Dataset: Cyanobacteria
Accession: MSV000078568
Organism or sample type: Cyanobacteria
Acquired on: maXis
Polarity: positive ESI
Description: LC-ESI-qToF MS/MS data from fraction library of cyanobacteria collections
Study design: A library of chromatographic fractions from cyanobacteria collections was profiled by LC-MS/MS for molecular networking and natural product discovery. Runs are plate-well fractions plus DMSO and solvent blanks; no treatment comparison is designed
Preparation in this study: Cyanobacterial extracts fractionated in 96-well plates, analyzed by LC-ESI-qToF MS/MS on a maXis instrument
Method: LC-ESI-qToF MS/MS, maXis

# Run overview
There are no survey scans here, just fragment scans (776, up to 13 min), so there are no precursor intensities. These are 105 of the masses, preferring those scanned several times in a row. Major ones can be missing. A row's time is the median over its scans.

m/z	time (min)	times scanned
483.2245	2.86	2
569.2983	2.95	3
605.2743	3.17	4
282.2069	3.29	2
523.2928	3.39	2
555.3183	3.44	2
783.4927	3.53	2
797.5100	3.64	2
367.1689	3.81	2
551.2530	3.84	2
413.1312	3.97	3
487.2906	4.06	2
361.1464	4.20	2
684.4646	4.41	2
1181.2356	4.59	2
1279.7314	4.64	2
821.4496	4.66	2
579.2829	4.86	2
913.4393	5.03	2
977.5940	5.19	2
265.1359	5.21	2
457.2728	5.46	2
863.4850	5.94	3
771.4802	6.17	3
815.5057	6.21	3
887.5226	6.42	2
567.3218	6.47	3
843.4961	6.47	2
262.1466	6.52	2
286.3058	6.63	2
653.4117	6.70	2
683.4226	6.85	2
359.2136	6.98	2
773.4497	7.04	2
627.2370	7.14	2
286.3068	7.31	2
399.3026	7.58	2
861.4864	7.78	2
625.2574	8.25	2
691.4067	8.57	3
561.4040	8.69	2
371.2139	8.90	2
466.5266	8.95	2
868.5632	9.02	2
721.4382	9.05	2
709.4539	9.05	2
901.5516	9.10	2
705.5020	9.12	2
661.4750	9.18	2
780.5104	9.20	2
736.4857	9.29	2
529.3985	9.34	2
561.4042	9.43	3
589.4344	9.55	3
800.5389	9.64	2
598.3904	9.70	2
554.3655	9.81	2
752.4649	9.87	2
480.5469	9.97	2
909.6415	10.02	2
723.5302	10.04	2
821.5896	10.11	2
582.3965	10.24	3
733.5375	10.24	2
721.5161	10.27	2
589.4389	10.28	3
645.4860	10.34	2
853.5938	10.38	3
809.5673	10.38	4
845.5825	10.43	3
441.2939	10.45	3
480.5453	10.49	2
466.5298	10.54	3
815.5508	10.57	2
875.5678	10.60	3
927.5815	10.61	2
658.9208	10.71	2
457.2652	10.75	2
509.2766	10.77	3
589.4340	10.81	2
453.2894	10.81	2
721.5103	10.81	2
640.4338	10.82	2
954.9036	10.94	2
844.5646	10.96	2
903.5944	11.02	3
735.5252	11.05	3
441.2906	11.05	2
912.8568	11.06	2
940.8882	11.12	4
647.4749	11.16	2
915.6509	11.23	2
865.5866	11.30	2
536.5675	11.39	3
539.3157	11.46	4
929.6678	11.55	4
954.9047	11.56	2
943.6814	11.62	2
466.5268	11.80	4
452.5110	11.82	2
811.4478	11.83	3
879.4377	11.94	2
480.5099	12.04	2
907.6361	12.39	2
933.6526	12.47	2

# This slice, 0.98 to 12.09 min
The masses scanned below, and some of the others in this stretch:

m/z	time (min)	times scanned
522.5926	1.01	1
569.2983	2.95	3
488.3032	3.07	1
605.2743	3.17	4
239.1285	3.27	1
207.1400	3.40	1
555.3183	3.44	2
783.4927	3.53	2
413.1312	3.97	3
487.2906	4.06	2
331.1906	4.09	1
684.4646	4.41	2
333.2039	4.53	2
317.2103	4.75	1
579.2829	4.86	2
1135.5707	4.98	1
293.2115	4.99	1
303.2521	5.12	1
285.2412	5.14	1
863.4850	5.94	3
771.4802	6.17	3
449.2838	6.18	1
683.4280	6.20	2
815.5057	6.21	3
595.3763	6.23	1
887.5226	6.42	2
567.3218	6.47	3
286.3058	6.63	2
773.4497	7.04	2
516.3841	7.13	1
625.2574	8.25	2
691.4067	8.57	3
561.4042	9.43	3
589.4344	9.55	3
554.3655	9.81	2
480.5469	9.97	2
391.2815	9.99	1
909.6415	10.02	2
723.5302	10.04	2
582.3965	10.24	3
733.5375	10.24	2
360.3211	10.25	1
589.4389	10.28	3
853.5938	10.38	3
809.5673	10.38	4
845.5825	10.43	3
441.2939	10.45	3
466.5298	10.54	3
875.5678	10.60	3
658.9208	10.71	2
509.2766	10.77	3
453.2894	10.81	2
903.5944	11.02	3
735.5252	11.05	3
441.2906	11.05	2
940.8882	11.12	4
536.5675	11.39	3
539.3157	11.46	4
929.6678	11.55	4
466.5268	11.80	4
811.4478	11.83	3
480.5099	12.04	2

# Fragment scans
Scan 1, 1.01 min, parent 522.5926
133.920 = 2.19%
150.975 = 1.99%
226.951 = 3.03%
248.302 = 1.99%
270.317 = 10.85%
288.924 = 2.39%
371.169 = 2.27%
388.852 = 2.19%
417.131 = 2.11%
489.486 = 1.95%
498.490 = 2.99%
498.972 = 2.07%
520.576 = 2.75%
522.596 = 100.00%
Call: Best ion formula, uncertain: C36H76N+. A better scan would help confirm this.

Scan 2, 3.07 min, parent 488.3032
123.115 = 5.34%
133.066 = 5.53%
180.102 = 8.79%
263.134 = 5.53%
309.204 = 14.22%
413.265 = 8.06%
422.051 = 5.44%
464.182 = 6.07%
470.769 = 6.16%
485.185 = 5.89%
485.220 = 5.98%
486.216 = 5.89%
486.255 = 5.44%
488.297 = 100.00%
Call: Best ion formula, uncertain: C26H43NNaO6+. A better scan would help confirm this.
Peak formulas, by exact mass:
488.297 C26H43NNaO6+ precursor
413.265 C24H38NaO4+ (loss of C2H5NO2)
180.102 C10H14NO2+
133.066 C9H9O+

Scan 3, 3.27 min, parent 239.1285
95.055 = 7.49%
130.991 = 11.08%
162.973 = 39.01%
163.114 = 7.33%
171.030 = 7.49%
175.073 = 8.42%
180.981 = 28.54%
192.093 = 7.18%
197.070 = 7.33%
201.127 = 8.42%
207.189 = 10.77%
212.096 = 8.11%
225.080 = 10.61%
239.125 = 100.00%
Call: Best ion formula, uncertain: C13H19O4+. A better scan would help confirm this. Some main peaks are unassigned, so the spectrum may be mixed.

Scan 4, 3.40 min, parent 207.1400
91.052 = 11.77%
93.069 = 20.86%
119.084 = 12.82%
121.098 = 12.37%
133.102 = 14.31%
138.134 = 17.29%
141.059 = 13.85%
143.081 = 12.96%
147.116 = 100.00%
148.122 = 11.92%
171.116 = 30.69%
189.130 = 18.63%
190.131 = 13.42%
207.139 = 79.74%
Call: Best ion formula, uncertain: C13H19O2+.
Peak formulas, by exact mass:
207.139 C13H19O2+ precursor
171.116 C13H15+ (loss of 2 H2O)
147.116 C11H15+ (loss of C2H4O2)
133.102 C10H13+ (loss of C3H6O2)
119.084 C9H11+ (loss of C4H8O2)
93.069 C7H9+

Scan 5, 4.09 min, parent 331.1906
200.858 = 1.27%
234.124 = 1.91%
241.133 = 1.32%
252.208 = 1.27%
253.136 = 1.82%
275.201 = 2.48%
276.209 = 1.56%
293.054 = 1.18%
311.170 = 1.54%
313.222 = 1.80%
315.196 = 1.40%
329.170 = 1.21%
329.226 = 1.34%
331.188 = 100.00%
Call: Best ion formula, uncertain: C20H27O4+. A better scan would help confirm this.

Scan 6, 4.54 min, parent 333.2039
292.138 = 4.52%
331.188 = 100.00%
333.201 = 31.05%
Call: Best ion formula, uncertain: C18H30NaO4+. Another ion of the same compound would help confirm this.

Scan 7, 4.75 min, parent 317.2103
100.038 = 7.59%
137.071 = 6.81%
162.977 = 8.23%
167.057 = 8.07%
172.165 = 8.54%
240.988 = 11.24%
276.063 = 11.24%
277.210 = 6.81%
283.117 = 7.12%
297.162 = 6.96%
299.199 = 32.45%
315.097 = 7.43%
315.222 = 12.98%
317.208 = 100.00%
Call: Best ion formula, uncertain: C20H29O3+. A better scan would help confirm this.

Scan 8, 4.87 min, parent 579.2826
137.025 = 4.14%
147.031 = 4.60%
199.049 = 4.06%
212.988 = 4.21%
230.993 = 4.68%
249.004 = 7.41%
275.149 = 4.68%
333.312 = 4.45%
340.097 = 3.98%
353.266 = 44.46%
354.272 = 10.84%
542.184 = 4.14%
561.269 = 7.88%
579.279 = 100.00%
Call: A weak lead: SQMG 16:0, C25H48O11S, [M+Na]+.
Peak formulas, by exact mass:
579.279 C25H48NaO11S+ precursor
561.269 C25H46NaO10S+ (loss of H2O)
137.025 C7H5O3+

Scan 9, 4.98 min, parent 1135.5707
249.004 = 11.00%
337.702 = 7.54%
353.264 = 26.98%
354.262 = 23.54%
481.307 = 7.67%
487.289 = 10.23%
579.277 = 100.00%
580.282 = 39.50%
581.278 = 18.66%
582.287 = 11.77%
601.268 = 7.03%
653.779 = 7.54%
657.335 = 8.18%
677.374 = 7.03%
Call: Best ion formula, uncertain: C50H96NaO22S2+. Another ion of the same compound would help confirm this. Some main peaks are unassigned, so the spectrum may be mixed.

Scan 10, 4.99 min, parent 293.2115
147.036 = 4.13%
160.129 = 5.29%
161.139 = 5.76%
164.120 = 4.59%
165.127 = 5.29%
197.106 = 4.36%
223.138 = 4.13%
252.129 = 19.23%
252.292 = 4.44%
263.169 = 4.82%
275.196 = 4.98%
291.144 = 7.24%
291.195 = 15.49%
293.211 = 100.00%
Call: Best ion formula, uncertain: C18H29O3+. A better scan would help confirm this.

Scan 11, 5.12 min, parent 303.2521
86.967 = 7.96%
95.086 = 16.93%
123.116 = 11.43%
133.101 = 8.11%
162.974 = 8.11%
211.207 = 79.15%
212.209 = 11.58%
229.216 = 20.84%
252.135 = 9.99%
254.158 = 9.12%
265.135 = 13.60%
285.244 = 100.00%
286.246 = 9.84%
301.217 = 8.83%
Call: A weak lead: MG 14:0, C17H34O4, [M+H]+.
Peak formulas, by exact mass:
285.244 C17H33O3+ (loss of H2O)
229.216 C14H29O2+ (loss of C3H6O2)
211.207 C14H27O+ (loss of C3H8O3)
133.101 C10H13+
123.116 C9H15+
95.086 C7H11+

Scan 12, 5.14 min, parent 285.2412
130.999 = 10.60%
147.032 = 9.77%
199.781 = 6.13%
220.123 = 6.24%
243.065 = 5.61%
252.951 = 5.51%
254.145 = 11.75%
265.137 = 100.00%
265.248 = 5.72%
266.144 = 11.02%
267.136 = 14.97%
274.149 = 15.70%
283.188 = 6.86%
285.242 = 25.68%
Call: Elutes with scan 11, and together they fit one molecule, C17H34O4, as [M+H]+ there and [M+H-H2O]+ here. The ion is then C17H33O3+.

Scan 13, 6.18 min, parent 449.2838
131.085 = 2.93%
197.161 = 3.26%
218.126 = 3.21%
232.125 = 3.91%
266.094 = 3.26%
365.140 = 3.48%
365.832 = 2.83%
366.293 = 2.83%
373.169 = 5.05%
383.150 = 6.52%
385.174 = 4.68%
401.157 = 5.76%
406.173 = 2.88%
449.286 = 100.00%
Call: Best ion formula, uncertain: C24H42NaO6+. Another ion of the same compound would help confirm this.

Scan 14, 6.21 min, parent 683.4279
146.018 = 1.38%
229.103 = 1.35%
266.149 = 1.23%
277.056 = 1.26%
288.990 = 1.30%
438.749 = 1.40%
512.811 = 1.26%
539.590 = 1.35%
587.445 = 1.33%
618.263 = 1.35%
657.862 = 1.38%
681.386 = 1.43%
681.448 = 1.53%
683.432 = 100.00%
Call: Best ion formula, uncertain: C35H64NaO11+. Another ion of the same compound would help confirm this.

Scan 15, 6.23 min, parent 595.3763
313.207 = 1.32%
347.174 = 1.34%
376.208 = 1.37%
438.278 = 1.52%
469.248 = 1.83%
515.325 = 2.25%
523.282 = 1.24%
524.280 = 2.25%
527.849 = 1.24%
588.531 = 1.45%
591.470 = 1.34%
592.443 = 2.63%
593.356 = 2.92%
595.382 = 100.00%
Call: Best ion formula, uncertain: C31H56NaO9+. Another ion of the same compound would help confirm this.

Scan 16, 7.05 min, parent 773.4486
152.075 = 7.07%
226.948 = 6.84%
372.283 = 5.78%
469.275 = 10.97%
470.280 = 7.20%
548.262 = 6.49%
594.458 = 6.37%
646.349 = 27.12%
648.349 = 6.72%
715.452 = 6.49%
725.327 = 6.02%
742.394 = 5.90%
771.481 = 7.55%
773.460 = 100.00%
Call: Ion C42H62N4NaO8+, likely [M+Na]+ of C42H62N4O8; structure open. A better scan would help confirm this.
Candidates for C42H62N4O8 [M+Na]+, with the chance of each:
C#CCCCC1OC(=O)C(C(C)CC)N(C)C(=O)C2CCCN2C(=O)C(Cc2ccccc2)OC(=O)C(C(C)CC)N(C)C(=O)C(C(C)C)NC(=O)C1C (in silico) 16%
not listed 84%

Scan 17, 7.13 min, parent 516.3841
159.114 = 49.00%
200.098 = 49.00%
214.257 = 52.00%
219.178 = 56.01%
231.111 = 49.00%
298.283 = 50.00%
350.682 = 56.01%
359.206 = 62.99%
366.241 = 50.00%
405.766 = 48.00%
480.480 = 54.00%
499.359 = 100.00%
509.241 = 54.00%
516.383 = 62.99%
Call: Best ion formula, uncertain: C35H50NO2+. This spectrum alone may not be enough to confirm it. Some main peaks are unassigned, so the spectrum may be mixed.

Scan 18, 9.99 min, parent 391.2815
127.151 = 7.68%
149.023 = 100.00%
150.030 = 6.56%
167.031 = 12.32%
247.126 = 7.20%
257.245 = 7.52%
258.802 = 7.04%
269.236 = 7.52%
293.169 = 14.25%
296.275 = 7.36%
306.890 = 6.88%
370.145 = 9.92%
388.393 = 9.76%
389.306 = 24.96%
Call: Ion C24H39O4+, likely [M+H]+ of C24H38O4; structure open.
Peak formulas, by exact mass:
257.245 C16H33O2+
149.023 C8H5O3+

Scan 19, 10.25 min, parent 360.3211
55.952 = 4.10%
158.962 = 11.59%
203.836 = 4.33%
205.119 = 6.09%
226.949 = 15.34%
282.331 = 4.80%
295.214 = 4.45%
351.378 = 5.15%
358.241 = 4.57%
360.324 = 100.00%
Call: Composition C22H43NNaO+; not identified further. Another ion of the same compound would help confirm this.

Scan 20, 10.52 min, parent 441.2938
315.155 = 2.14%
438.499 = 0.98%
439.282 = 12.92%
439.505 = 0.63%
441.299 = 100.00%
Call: Best ion formula, uncertain: C26H42NaO4+. A better scan would help confirm this.

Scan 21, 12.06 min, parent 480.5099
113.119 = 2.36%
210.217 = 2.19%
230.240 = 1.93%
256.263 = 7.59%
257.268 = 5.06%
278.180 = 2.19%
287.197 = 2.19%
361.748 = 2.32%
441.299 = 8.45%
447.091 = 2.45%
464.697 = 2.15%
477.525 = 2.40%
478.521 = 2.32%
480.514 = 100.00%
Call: Best ion formula, uncertain: C32H66NO+. A better scan would help confirm this.

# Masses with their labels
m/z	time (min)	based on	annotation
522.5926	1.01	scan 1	tentatively C36H76N+
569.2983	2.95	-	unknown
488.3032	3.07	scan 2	tentatively C26H43NNaO6+
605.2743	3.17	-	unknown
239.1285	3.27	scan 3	tentatively C13H19O4+ (the spectrum may be mixed)
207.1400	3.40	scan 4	tentatively C13H19O2+
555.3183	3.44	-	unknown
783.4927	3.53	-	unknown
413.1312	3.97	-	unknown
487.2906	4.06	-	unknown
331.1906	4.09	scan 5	tentatively C20H27O4+
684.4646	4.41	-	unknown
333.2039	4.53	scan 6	tentatively C18H30NaO4+
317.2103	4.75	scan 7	tentatively C20H29O3+
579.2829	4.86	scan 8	tentatively SQMG 16:0, C25H48O11S [M+Na]+
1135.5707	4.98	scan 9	tentatively C50H96NaO22S2+ (the spectrum may be mixed)
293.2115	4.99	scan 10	tentatively C18H29O3+
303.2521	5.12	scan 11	tentatively MG 14:0, C17H34O4 [M+H]+
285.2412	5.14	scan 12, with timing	probably [M+H-H2O]+ of the molecule that gives 303.2521 (tentatively MG 14:0)
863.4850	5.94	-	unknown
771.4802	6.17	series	probably an ethoxylated polymer, one of a series 44.026 Da apart in neutral mass
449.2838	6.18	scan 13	tentatively C24H42NaO6+
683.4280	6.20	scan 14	tentatively C35H64NaO11+, in a PEG-type series, so probably a contaminant
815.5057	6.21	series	probably an ethoxylated polymer, one of a series 44.026 Da apart in neutral mass
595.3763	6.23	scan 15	tentatively C31H56NaO9+
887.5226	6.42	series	probably an ethoxylated polymer, one of a series 44.026 Da apart in neutral mass
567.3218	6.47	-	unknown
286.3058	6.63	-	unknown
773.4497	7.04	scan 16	probably C42H62N4O8 [M+Na]+
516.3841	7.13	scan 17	tentatively C35H50NO2+ (the spectrum may be mixed)
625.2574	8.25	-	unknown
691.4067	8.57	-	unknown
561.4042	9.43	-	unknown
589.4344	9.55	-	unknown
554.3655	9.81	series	probably an ethoxylated polymer, one of a series 44.026 Da apart in neutral mass
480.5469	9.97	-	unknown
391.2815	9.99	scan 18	probably C24H38O4 [M+H]+
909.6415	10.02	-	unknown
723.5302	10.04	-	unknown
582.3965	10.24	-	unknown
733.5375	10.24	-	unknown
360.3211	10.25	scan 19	probably C22H43NNaO+
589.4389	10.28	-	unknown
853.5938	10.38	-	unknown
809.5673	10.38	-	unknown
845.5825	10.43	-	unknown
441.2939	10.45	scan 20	tentatively C26H42NaO4+
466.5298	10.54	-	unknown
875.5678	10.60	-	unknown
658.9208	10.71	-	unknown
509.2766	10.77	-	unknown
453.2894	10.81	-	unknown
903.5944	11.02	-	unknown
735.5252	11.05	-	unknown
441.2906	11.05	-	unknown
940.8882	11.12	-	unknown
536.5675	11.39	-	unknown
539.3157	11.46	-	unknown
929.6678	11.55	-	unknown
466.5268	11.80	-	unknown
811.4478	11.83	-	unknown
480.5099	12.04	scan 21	tentatively C32H66NO+

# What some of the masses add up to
- At 5.12 min, 2 masses probably come from one molecule, tentatively MG 14:0 (C17H34O4): 303.2521 [M+H]+ and 285.2412 [M+H-H2O]+.